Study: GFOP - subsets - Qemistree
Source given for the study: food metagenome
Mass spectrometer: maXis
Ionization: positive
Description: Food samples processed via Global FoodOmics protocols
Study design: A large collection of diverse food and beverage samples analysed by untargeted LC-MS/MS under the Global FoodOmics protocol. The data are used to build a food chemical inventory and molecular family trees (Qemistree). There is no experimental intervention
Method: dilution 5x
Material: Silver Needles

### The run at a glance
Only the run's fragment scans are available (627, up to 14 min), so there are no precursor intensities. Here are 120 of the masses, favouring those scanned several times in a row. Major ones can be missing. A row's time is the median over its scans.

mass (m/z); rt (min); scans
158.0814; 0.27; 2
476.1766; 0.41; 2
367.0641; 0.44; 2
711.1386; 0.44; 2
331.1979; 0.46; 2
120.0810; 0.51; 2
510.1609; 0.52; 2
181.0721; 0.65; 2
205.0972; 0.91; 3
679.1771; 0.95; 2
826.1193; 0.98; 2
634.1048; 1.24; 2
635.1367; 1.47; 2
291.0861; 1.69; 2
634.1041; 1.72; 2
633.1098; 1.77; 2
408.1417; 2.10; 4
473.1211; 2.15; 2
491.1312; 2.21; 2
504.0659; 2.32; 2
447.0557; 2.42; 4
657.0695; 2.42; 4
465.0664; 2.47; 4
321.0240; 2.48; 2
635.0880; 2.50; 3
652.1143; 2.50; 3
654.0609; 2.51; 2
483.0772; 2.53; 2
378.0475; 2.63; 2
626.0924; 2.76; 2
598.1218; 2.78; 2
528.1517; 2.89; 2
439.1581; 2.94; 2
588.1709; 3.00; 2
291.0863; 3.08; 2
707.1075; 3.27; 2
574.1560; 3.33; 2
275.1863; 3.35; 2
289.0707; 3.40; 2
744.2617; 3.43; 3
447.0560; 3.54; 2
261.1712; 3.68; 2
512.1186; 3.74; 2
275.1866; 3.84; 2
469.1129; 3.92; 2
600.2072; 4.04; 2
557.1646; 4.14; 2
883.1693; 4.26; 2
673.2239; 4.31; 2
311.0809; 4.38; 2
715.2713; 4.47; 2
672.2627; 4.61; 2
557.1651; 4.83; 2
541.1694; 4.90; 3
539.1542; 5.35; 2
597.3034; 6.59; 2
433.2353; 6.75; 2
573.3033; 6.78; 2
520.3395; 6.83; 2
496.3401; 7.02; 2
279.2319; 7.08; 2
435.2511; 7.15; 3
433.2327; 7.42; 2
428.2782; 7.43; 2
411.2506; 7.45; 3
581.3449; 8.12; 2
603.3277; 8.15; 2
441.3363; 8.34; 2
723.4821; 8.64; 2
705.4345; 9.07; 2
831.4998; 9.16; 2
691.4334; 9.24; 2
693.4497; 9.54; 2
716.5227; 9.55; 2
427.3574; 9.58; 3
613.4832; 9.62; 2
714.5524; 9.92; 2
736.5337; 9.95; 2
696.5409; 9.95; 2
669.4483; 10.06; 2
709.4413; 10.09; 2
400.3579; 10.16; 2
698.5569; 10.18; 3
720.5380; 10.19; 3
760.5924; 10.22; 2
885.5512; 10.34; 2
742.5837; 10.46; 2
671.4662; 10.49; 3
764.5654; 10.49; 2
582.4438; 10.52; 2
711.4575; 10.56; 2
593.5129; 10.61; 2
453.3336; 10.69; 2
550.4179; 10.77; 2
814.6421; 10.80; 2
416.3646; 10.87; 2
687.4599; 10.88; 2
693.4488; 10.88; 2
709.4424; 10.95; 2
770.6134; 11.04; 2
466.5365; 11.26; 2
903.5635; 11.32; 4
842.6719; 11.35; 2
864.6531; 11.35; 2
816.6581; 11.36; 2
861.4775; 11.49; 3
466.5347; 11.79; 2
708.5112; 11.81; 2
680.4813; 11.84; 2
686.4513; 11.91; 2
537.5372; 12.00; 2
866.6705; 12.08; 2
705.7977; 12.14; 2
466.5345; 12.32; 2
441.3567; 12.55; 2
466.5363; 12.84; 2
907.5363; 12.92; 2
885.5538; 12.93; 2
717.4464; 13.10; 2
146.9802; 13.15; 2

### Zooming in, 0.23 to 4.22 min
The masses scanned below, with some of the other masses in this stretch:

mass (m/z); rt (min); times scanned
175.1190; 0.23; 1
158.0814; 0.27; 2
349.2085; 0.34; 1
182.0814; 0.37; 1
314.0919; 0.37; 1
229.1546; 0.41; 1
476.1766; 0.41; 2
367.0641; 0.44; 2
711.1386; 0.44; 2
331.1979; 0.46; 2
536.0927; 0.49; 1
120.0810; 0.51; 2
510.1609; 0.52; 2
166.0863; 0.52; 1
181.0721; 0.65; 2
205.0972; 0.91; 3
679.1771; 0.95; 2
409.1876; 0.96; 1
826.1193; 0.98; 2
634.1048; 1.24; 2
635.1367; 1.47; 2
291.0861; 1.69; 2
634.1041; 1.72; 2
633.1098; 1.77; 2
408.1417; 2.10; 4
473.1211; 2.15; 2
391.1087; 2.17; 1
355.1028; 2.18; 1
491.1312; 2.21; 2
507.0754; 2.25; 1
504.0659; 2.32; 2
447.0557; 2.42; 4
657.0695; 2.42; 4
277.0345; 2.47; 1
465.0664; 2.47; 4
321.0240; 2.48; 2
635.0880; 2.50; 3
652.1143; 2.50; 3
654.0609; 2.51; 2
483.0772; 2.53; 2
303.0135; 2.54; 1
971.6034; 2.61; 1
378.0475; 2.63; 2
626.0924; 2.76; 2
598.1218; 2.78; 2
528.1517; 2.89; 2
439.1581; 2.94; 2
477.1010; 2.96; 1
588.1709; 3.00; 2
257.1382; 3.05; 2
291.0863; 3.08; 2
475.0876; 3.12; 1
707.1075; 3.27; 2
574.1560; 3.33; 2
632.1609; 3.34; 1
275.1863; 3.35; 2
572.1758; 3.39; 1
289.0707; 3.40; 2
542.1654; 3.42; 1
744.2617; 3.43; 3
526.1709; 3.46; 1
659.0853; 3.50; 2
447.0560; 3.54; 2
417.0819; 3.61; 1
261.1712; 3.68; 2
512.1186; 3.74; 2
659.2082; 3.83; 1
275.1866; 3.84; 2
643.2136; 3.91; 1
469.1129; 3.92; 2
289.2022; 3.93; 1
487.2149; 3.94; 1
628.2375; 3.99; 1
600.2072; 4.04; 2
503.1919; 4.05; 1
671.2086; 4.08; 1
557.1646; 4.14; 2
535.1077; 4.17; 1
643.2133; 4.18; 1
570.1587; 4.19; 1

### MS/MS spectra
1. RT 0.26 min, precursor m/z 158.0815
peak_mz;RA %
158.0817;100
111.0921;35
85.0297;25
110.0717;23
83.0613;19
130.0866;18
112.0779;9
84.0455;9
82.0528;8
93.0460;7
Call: Tentative composition C7H12NO3+. Another ion of the same compound would help confirm this.

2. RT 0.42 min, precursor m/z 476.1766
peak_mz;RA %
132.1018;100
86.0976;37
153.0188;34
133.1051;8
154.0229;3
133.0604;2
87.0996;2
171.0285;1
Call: Tentative composition C20H30NO12+.
Assigned peaks:
  132.1018: C6H14NO2+
  153.0188: C7H5O4+

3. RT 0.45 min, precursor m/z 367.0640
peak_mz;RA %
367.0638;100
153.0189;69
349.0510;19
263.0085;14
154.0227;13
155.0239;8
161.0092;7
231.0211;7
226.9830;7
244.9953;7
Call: [M+Na]+ of C14H16O10; best candidate, uncertain: Theogallin, O=C(OC1CC(O)(C(=O)O)CC(O)C1O)c1cc(O)c(O)c(O)c1.
Assigned peaks:
  153.0189: C7H5O4+
  161.0092: C5H5O6+
  367.0638: C14H16NaO10+ (precursor)
Chance of each structure for C14H16O10 [M+Na]+:
  Theogallin, O=C(OC1CC(O)(C(=O)O)CC(O)C1O)c1cc(O)c(O)c(O)c1: 69%
  4-O-Galloylquinic acid, O=C(OC1C(O)CC(O)(C(=O)O)CC1O)c1cc(O)c(O)c(O)c1: 13%
  O=C(O)C1(O)CC(O)C(O)C(O)(C(=O)c2cc(O)c(O)c(O)c2)C1: 4%
  O=C(OC1(C(=O)O)CC(O)C(O)C(O)C1)c1cc(O)c(O)c(O)c1: 4%
  not listed: 10%

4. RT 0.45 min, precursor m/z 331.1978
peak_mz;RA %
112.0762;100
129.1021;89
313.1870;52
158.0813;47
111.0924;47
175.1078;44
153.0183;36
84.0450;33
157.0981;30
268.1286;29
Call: Tentatively CCNC(=O)CCC(N)C(=O)NC(CCC(=O)NCC)C(=O)O or a related isomer (C14H26N4O5, [M+H]+).
Assigned peaks:
  84.0450: C4H6NO+
  111.0924: C6H11N2+
  112.0762: C6H10NO+
  129.1021: C6H13N2O+
  153.0183: C7H5O4+
  157.0981: C7H13N2O2+ (C7H14N2O3 lost)
  158.0813: C7H12NO3+ (C7H15N3O2 lost)
  175.1078: C7H15N2O3+ (C7H12N2O2 lost)
  268.1286: C12H18N3O4+
  313.1870: C14H25N4O4+ (H2O lost)

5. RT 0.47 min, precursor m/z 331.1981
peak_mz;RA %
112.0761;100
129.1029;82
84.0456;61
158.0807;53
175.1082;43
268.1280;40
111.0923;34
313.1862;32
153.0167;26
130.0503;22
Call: Tentatively CCNC(=O)CCC(N)C(=O)NC(CCC(=O)NCC)C(=O)O or a related isomer (C14H26N4O5, [M+H]+).
Assigned peaks:
  111.0923: C6H11N2+
  112.0761: C6H10NO+
  129.1029: C6H13N2O+
  130.0503: C5H8NO3+
  153.0167: C5H3N3O3+•
  158.0807: C7H12NO3+ (C7H15N3O2 lost)
  175.1082: C7H15N2O3+ (C7H12N2O2 lost)
  313.1862: C14H25N4O4+ (H2O lost)

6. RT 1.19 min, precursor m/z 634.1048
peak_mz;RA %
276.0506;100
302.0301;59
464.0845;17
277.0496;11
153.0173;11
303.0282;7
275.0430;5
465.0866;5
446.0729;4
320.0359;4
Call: Formula candidates: C19H30N3O17P2+ 0.27.

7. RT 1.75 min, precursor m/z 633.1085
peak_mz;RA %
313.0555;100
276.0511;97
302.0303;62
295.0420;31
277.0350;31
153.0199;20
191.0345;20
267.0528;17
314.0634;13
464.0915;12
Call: Ion formula C28H25O17+; adduct and structure open. This scan alone may not settle the call.

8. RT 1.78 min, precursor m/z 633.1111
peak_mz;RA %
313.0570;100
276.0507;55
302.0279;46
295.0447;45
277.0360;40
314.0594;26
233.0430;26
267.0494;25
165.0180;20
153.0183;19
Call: Likely formula C28H24O17 ([M+H]+, ion C28H25O17+). This scan alone may not settle the call.
Assigned peaks:
  153.0183: C7H5O4+
  165.0180: C8H5O4+
  267.0494: C12H11O7+
  295.0447: C13H11O8+
  302.0279: C11H10O10+•
  313.0570: C13H13O9+
Chance of each structure for C28H24O17 [M+H]+:
  O=C(OC1Cc2c(O)cc3c(c2OC1c1cc(O)c(O)c(O)c1)C1(O)C(=O)OC(C(O)CO)C1(O)O3)c1cc(O)c(O)c(O)c1: 30%
  O=C1OC(C(O)COc2c(O)cc(O)c3c2OC(c2cc(O)c(O)c(O)c2)C(OC(=O)c2cc(O)c(O)c(O)c2)C3)C(O)=C1O: 3%
  not listed: 67%

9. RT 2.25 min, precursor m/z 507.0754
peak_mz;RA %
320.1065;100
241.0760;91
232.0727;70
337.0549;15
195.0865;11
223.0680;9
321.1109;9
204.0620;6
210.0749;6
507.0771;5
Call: Not annotated.

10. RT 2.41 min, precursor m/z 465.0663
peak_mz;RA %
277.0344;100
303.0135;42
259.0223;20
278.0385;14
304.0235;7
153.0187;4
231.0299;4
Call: Likely formula C20H16O13 ([M+H]+, ion C20H17O13+). Class: Tannins.
Assigned peaks:
  277.0344: C13H9O7+ (C7H8O6 lost)

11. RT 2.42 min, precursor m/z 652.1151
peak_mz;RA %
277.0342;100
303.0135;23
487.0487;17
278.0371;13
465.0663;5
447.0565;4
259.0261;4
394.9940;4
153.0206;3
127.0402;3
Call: [M+NH4]+ of C27H22O18. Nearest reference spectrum Corilagin, O=C(OC1OC2COC(=O)c3cc(O)c(O)c(O)c3-c3c(cc(O)c(O)c3O)C(=O)OC(C2O)C1O)c1cc(O)c(O)c(O)c1; the fit is partial, so an isomer is as likely.
Assigned peaks:
  277.0342: C13H9O7+
  465.0663: C20H17O13+ (C7H9NO5 lost)

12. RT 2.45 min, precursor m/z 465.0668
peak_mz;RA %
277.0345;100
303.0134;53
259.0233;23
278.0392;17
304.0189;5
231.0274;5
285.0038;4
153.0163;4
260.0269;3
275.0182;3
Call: Likely formula C20H16O13 ([M+H]+, ion C20H17O13+). Class: Tannins.
Assigned peaks:
  259.0233: C13H7O6+
  277.0345: C13H9O7+ (C7H8O6 lost)

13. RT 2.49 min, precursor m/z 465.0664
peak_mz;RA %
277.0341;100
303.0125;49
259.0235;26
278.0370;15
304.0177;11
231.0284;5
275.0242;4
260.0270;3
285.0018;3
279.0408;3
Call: Likely formula C20H16O13 ([M+H]+, ion C20H17O13+).
Assigned peaks:
  231.0284: C12H7O5+
  259.0235: C13H7O6+
  277.0341: C13H9O7+ (C7H8O6 lost)

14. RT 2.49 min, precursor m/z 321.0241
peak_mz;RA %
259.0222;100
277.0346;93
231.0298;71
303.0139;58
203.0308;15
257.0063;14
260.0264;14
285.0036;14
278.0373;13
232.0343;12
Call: Tentative composition C14H9O9+. Possibly formed in the source.
Assigned peaks:
  231.0298: C12H7O5+ (C2H2O4 lost)
  277.0346: C13H9O7+ (CO2 lost)

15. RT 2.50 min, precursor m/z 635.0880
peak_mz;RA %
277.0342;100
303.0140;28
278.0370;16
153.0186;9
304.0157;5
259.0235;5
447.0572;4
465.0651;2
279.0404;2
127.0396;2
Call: Comes out with scan 11, and together they fit one molecule, C27H22O18, as [M+NH4]+ there and [M+H]+ here. The ion is then C27H23O18+.
Assigned peaks:
  153.0186: C7H5O4+
  259.0235: C13H7O6+
  277.0342: C13H9O7+

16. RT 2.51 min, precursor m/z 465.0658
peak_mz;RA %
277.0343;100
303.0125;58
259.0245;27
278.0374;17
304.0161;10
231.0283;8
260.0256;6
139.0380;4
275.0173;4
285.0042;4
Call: Likely formula C20H16O13 ([M+H]+, ion C20H17O13+).
Assigned peaks:
  231.0283: C12H7O5+
  259.0245: C13H7O6+
  277.0343: C13H9O7+ (C7H8O6 lost)

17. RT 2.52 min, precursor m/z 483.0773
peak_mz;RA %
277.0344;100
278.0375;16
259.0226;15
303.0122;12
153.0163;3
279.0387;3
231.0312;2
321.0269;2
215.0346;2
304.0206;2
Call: Tentative composition C20H19O14+. Another ion of the same compound would help confirm this.
Assigned peaks:
  277.0344: C13H9O7+

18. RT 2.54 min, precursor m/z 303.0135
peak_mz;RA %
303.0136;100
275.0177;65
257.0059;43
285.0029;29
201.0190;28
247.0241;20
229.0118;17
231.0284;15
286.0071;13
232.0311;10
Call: Ion formula C14H7O8+; adduct and structure open. Another ion of the same compound would help confirm this.

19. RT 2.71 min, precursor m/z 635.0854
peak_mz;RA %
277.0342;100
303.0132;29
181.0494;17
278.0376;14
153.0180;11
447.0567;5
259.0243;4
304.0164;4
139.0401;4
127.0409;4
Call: This mass peaks at the same time as that of scan 11, and the two masses fit one molecule, C27H22O18, as [M+NH4]+ there and [M+H]+ here. So this ion is probably C27H23O18+.
Assigned peaks:
  153.0180: C7H5O4+
  181.0494: C9H9O4+
  259.0243: C13H7O6+
  277.0342: C13H9O7+
  447.0567: C20H15O12+ (C7H8O6 lost)
Chance of each structure for C27H22O18 [M+H]+:
  Corilagin, O=C(OC1OC2COC(=O)c3cc(O)c(O)c(O)c3-c3c(cc(O)c(O)c3O)C(=O)OC(C2O)C1O)c1cc(O)c(O)c(O)c1: 16%
  Strictinin, O=C(OC1OC2COC(=O)c3cc(O)c(O)c(O)c3-c3c(cc(O)c(O)c3O)C(=O)OC2C(O)C1O)c1cc(O)c(O)c(O)c1: 5%
  not listed: 79%

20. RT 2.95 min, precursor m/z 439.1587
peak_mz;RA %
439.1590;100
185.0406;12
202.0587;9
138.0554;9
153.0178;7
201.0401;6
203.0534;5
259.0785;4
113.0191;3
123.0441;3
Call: Small ions: 138.0554 C7H8NO2+, 123.0441 C7H7O2+. Formula candidates: C20H24N4NaO6+ 0.08.

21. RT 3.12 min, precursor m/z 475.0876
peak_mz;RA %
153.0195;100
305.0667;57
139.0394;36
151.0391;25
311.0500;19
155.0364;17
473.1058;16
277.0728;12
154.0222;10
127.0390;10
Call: Small ions: 139.0394 C7H7O3+, 127.0390 C6H7O3+.

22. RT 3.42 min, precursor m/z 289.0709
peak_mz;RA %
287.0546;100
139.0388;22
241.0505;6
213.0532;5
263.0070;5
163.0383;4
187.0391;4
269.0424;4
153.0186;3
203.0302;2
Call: Likely formula C15H12O6 ([M+H]+, ion C15H13O6+).

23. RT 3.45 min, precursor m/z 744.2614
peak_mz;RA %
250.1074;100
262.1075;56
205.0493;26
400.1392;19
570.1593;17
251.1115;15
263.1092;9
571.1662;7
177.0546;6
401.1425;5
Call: Formula candidates: C35H42N3O15+ 0.11.

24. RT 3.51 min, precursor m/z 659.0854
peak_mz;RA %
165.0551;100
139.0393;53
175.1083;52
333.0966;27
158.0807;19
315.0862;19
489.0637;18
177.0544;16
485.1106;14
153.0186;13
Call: Tentatively 1,2,6-Trigalloylglucose, O=C(OCC1OC(OC(=O)c2cc(O)c(O)c(O)c2)C(OC(=O)c2cc(O)c(O)c(O)c2)C(O)C1O)c1cc(O)c(O)c(O)c1 or a related isomer (C27H24O18, [M+Na]+).
Assigned peaks:
  139.0393: C7H7O3+
  153.0186: C7H5O4+
  165.0551: C9H9O3+
  177.0544: C10H9O3+
  315.0862: C17H15O6+
  333.0966: C17H17O7+
  489.0637: C20H18NaO13+ (C7H6O5 lost)

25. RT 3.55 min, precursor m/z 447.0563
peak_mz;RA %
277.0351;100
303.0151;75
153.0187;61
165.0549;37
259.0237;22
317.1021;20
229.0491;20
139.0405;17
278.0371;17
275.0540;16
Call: Tentative composition C20H15O12+.
Assigned peaks:
  153.0187: C7H5O4+
  165.0549: C9H9O3+
  229.0491: C13H9O4+
  259.0237: C13H7O6+ (C7H8O6 lost)
  277.0351: C13H9O7+ (C7H6O5 lost)

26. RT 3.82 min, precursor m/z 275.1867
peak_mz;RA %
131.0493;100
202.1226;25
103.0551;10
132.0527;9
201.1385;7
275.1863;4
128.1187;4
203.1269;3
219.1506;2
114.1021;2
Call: Likely formula C15H22N4O ([M+H]+, ion C15H23N4O+).
Assigned peaks:
  103.0551: C8H7+ (C7H16N4O lost)
  131.0493: C9H7O+ (C6H16N4 lost)
  201.1385: C13H17N2+ (C2H6N2O lost)
  202.1226: C13H16NO+ (C2H7N3 lost)
  275.1863: C15H23N4O+ (precursor)
Chance of each structure for C15H22N4O [M+H]+:
  CNC(=N)NCCCCNC(=O)C=Cc1ccccc1 (in silico): 19%
  not listed: 81%

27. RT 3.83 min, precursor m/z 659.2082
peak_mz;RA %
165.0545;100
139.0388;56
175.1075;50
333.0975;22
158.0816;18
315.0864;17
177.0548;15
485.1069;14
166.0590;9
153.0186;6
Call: Tentative composition C31H35N2O14+.
Assigned peaks:
  139.0388: C7H7O3+
  153.0186: C7H5O4+
  158.0816: C7H12NO3+
  165.0545: C9H9O3+
  175.1075: C7H15N2O3+
  177.0548: C10H9O3+
  315.0864: C17H15O6+
  333.0975: C17H17O7+
  485.1069: C24H21O11+ (C7H14N2O3 lost)

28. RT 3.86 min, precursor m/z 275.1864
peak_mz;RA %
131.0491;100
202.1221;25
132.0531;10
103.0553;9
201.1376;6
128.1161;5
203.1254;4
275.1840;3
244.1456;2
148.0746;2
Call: Likely formula C15H22N4O ([M+H]+, ion C15H23N4O+). Class: Cinnamic acids and derivatives. This scan alone may not settle the call.
Assigned peaks:
  103.0553: C8H7+ (C7H16N4O lost)
  131.0491: C9H7O+ (C6H16N4 lost)
  202.1221: C13H16NO+ (C2H7N3 lost)
  275.1840: C15H23N4O+ (precursor)
Chance of each structure for C15H22N4O [M+H]+:
  CNC(=N)NCCCCNC(=O)C=Cc1ccccc1 (in silico): 17%
  not listed: 83%

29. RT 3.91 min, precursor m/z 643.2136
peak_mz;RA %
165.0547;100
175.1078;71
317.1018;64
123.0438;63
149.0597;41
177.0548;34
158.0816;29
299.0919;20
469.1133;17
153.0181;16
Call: Small ions: 158.0816 C7H12NO3+. Formula candidates: C31H35N2O13+ 0.25.

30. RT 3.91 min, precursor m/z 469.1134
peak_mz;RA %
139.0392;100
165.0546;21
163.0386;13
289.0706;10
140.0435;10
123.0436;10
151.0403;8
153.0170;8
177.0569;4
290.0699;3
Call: [M+H]+ of C24H20O10; best candidate, uncertain: Epigallocatechin 3-O-caffeate, O=C(C=Cc1ccc(O)c(O)c1)OC1Cc2c(O)cc(O)cc2OC1c1cc(O)c(O)c(O)c1.
Assigned peaks:
  123.0436: C7H7O2+
  139.0392: C7H7O3+
  163.0386: C9H7O3+
  165.0546: C9H9O3+
  289.0706: C15H13O6+ (C9H8O4 lost)
Chance of each structure for C24H20O10 [M+H]+:
  Epigallocatechin 3-O-caffeate, O=C(C=Cc1ccc(O)c(O)c1)OC1Cc2c(O)cc(O)cc2OC1c1cc(O)c(O)c(O)c1: 51%
  not listed: 49%

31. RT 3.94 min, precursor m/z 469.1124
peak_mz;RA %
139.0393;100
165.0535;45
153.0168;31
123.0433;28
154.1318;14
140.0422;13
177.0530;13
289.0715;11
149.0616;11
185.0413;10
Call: Small ions: 139.0393 C7H7O3+.

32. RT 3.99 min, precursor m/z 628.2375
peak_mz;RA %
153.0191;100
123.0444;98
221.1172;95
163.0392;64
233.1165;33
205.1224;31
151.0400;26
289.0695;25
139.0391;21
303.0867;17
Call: Likely formula C32H34O12 ([M+NH4]+, ion C32H38NO12+).
Assigned peaks:
  123.0444: C7H7O2+
  139.0391: C7H7O3+
  151.0400: C8H7O3+
  153.0191: C7H5O4+
  163.0392: C9H7O3+
  205.1224: C13H17O2+
  221.1172: C13H17O3+
  233.1165: C14H17O3+
  303.0867: C16H15O6+

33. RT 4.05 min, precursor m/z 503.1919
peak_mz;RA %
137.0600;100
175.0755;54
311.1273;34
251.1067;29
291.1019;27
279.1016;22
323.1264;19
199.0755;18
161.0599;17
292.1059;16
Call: Ion formula C26H31O10+; adduct and structure open.
Assigned peaks:
  137.0600: C8H9O2+
  161.0599: C10H9O2+
  175.0755: C11H11O2+
  199.0755: C13H11O2+
  251.1067: C17H15O2+
  279.1016: C18H15O3+
  291.1019: C19H15O3+
  311.1273: C19H19O4+ (C7H12O6 lost)

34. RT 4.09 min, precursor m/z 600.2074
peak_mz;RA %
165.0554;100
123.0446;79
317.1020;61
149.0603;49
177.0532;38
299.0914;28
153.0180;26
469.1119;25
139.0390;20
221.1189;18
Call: Small ions: 139.0390 C7H7O3+, 123.0446 C7H7O2+.

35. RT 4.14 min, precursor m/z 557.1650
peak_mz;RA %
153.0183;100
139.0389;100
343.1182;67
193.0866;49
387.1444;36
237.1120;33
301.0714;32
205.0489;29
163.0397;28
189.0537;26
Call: Likely formula C28H28O12 ([M+H]+, ion C28H29O12+).
Assigned peaks:
  139.0389: C7H7O3+
  153.0183: C7H5O4+
  163.0397: C9H7O3+
  193.0866: C11H13O3+
  205.0489: C11H9O4+
  237.1120: C13H17O4+
  301.0714: C16H13O6+
  343.1182: C19H19O6+
  387.1444: C21H23O7+ (C7H6O5 lost)

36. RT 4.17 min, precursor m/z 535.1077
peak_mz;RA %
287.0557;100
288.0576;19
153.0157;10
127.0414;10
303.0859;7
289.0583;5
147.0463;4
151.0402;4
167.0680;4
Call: Ion formula C24H23O14+; adduct and structure open.
Assigned peaks:
  287.0557: C15H11O6+
  303.0859: C16H15O6+

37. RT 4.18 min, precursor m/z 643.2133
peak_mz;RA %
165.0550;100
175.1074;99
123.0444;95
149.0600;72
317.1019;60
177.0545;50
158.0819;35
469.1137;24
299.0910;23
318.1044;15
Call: Small ions: 158.0819 C7H12NO3+, 123.0444 C7H7O2+. Formula candidates: C31H35N2O13+ 0.27.

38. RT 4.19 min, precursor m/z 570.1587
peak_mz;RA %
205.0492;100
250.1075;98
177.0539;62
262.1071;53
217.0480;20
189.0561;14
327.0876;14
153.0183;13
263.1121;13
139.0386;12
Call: Likely Purines V-VIII gallate, CCN1C(=O)CCC1c1c(O)cc(O)c2c1OC(c1cc(O)c(O)c(O)c1)C(OC(=O)c1cc(O)c(O)c(O)c1)C2 (C28H27NO12, [M+H]+).
Assigned peaks:
  139.0386: C7H7O3+
  153.0183: C7H5O4+
  177.0539: C10H9O3+
  205.0492: C11H9O4+
  250.1075: C13H16NO4+
  262.1071: C14H16NO4+
  327.0876: C18H15O6+
Chance of each structure for C28H27NO12 [M+H]+:
  Purines V-VIII gallate, CCN1C(=O)CCC1c1c(O)cc(O)c2c1OC(c1cc(O)c(O)c(O)c1)C(OC(=O)c1cc(O)c(O)c(O)c1)C2: 83%
  not listed: 17%

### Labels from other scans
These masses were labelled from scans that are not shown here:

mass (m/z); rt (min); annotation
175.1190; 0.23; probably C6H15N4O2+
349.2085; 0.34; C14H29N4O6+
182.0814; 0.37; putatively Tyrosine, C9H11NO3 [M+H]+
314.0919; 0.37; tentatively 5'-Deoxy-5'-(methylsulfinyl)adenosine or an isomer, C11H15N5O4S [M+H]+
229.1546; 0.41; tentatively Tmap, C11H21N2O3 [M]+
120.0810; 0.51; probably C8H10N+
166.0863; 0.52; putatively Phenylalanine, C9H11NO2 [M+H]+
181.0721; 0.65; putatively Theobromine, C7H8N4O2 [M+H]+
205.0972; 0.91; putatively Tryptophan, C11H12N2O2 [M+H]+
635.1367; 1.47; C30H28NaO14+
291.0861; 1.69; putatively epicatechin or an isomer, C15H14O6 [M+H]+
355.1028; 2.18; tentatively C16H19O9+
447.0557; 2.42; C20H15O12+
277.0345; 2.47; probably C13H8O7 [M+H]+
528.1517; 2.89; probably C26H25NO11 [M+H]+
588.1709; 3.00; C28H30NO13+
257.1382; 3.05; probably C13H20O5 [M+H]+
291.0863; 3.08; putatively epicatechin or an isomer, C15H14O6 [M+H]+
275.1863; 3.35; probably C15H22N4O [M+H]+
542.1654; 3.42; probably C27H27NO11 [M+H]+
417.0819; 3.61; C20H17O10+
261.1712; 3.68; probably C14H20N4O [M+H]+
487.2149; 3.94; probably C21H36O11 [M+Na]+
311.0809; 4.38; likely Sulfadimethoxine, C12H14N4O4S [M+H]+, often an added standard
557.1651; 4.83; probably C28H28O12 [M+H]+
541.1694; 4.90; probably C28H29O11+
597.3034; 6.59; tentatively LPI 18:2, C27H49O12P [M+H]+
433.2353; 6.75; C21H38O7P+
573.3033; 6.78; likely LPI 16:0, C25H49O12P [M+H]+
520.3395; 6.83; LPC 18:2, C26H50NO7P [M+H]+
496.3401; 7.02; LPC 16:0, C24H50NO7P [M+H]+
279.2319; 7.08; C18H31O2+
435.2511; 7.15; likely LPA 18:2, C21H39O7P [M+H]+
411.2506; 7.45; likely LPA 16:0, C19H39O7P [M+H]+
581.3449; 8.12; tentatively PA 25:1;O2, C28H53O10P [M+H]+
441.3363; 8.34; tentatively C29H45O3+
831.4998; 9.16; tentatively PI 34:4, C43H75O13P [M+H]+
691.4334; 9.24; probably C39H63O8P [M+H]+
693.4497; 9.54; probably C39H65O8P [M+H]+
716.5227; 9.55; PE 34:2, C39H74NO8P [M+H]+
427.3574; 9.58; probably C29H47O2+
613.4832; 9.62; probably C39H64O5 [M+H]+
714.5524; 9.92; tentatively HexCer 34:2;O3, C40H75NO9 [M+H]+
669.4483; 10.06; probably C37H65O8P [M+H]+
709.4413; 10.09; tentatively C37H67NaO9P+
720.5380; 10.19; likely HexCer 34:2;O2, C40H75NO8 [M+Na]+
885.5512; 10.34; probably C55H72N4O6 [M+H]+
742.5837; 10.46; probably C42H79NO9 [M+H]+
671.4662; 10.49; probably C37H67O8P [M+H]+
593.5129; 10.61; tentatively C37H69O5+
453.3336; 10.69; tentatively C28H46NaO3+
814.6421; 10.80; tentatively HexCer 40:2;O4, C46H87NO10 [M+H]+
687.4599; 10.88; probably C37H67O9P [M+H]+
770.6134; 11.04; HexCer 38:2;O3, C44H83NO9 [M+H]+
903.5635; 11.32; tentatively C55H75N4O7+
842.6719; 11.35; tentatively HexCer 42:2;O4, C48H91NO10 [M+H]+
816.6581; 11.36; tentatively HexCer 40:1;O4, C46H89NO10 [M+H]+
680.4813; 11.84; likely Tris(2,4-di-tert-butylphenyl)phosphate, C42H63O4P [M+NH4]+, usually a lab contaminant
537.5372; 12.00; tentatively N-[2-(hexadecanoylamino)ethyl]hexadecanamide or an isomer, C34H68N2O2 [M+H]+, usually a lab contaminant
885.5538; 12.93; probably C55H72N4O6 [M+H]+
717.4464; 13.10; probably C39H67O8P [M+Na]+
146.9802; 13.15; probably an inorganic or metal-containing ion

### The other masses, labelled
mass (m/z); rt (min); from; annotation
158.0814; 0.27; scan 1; tentatively C7H12NO3+
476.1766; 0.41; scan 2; tentatively C20H30NO12+
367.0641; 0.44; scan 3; tentatively Theogallin, C14H16O10 [M+Na]+
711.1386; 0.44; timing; probably [2M+Na]+ of the molecule that gives 367.0641 (tentatively Theogallin)
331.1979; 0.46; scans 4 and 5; tentatively CCNC(=O)CCC(N)C(=O)NC(CCC(=O)NCC)C(=O)O or an isomer, C14H26N4O5 [M+H]+
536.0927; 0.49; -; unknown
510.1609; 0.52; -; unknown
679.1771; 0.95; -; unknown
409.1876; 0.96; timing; probably [2M+H]+ of the molecule that gives 205.0972 (putatively Tryptophan)
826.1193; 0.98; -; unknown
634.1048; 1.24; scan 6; unknown
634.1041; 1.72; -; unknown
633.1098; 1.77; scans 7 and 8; probably C28H24O17 [M+H]+
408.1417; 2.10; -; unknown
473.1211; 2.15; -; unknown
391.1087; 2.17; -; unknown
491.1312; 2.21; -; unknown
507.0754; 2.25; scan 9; unknown
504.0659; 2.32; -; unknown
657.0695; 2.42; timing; probably [M+Na]+ of the molecule that gives 652.1143 (tentatively Corilagin or an isomer)
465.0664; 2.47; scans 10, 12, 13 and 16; probably C20H16O13 [M+H]+
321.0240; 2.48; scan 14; tentatively C14H9O9+
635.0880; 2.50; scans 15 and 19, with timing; probably [M+H]+ of the molecule that gives 652.1143 (tentatively Corilagin or an isomer)
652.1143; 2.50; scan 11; tentatively Corilagin or an isomer, C27H22O18 [M+NH4]+
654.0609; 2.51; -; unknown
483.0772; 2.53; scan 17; tentatively C20H19O14+
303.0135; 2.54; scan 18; probably C14H7O8+
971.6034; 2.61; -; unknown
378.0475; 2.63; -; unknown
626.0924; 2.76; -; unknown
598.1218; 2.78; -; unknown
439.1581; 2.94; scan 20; unknown
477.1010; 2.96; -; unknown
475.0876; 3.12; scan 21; unknown
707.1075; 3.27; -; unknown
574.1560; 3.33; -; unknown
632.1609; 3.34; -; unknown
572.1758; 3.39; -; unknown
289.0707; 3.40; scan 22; probably C15H12O6 [M+H]+
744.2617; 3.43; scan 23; unknown
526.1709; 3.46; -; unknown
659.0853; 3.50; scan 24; tentatively 1,2,6-Trigalloylglucose or an isomer, C27H24O18 [M+Na]+
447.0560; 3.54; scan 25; tentatively C20H15O12+
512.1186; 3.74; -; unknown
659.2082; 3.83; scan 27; tentatively C31H35N2O14+
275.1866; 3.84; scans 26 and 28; probably C15H22N4O [M+H]+
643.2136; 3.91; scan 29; unknown
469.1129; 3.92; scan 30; tentatively Epigallocatechin 3-O-caffeate, C24H20O10 [M+H]+
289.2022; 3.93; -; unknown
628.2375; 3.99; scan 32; probably C32H34O12 [M+NH4]+
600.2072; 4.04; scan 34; unknown
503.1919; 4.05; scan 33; C26H31O10+
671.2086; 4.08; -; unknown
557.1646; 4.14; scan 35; probably C28H28O12 [M+H]+
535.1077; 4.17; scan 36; C24H23O14+
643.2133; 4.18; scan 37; unknown
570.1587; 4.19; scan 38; likely Purines V-VIII gallate, C28H27NO12 [M+H]+
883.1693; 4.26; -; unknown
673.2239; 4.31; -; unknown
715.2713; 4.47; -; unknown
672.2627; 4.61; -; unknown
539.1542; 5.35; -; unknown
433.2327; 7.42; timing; probably [M+Na]+ of the molecule that gives 411.2506 (likely LPA 16:0)
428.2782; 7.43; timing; probably [M+NH4]+ of the molecule that gives 411.2506 (likely LPA 16:0)
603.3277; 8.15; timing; probably [M+Na]+ of the molecule that gives 581.3449 (tentatively PA 25:1;O2)
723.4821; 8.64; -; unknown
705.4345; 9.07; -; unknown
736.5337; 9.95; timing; probably [M+Na]+ of the molecule that gives 714.5524 (tentatively HexCer 34:2;O3)
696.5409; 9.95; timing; probably [M+H-H2O]+ of the molecule that gives 714.5524 (tentatively HexCer 34:2;O3)
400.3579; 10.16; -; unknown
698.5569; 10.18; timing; probably [M+H]+ of the molecule that gives 720.5380 (likely HexCer 34:2;O2)
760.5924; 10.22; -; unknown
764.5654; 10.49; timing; probably [M+Na]+ of the molecule that gives 742.5837 (C42H79NO9)
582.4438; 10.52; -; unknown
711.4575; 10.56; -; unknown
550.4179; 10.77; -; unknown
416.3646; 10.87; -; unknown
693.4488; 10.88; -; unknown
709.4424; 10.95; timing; probably [M+Na]+ of the molecule that gives 687.4599 (C37H67O9P)
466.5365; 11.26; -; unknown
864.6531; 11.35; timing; probably [M+Na]+ of the molecule that gives 842.6719 (tentatively HexCer 42:2;O4)
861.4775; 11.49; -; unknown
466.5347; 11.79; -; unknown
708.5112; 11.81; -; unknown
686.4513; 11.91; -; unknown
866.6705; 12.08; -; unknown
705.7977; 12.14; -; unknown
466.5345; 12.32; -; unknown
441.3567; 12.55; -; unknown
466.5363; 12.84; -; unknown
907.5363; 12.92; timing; probably [M+Na]+ of the molecule that gives 885.5538 (C55H72N4O6)

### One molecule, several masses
- At 0.44 min, 2 masses probably come from one molecule, tentatively Theogallin (C14H16O10): 367.0641 [M+Na]+ and 711.1386 [2M+Na]+.
- At 0.91 min, 2 masses probably come from one molecule, putatively Tryptophan (C11H12N2O2): 205.0972 [M+H]+ and 409.1876 [2M+H]+.
- At 2.50 min, 3 masses probably come from one molecule, tentatively Corilagin or an isomer (C27H22O18): 652.1143 [M+NH4]+, 635.0880 [M+H]+ and 657.0695 [M+Na]+.
- At 7.45 min, 3 masses probably come from one molecule, likely LPA 16:0 (C19H39O7P): 411.2506 [M+H]+, 433.2327 [M+Na]+ and 428.2782 [M+NH4]+.
- At 8.12 min, 2 masses probably come from one molecule, tentatively PA 25:1;O2 (C28H53O10P): 581.3449 [M+H]+ and 603.3277 [M+Na]+.
- At 9.92 min, 3 masses probably come from one molecule, tentatively HexCer 34:2;O3 (C40H75NO9): 714.5524 [M+H]+, 736.5337 [M+Na]+ and 696.5409 [M+H-H2O]+.
- At 10.19 min, 2 masses probably come from one molecule, likely HexCer 34:2;O2 (C40H75NO8): 720.5380 [M+Na]+ and 698.5569 [M+H]+.
- At 10.46 min, 2 masses probably come from one molecule, C42H79NO9: 742.5837 [M+H]+ and 764.5654 [M+Na]+.
- At 10.88 min, 2 masses probably come from one molecule, C37H67O9P: 687.4599 [M+H]+ and 709.4424 [M+Na]+.
- At 11.35 min, 2 masses probably come from one molecule, tentatively HexCer 42:2;O4 (C48H91NO10): 842.6719 [M+H]+ and 864.6531 [M+Na]+.
- At 12.93 min, 2 masses probably come from one molecule, C55H72N4O6: 885.5538 [M+H]+ and 907.5363 [M+Na]+.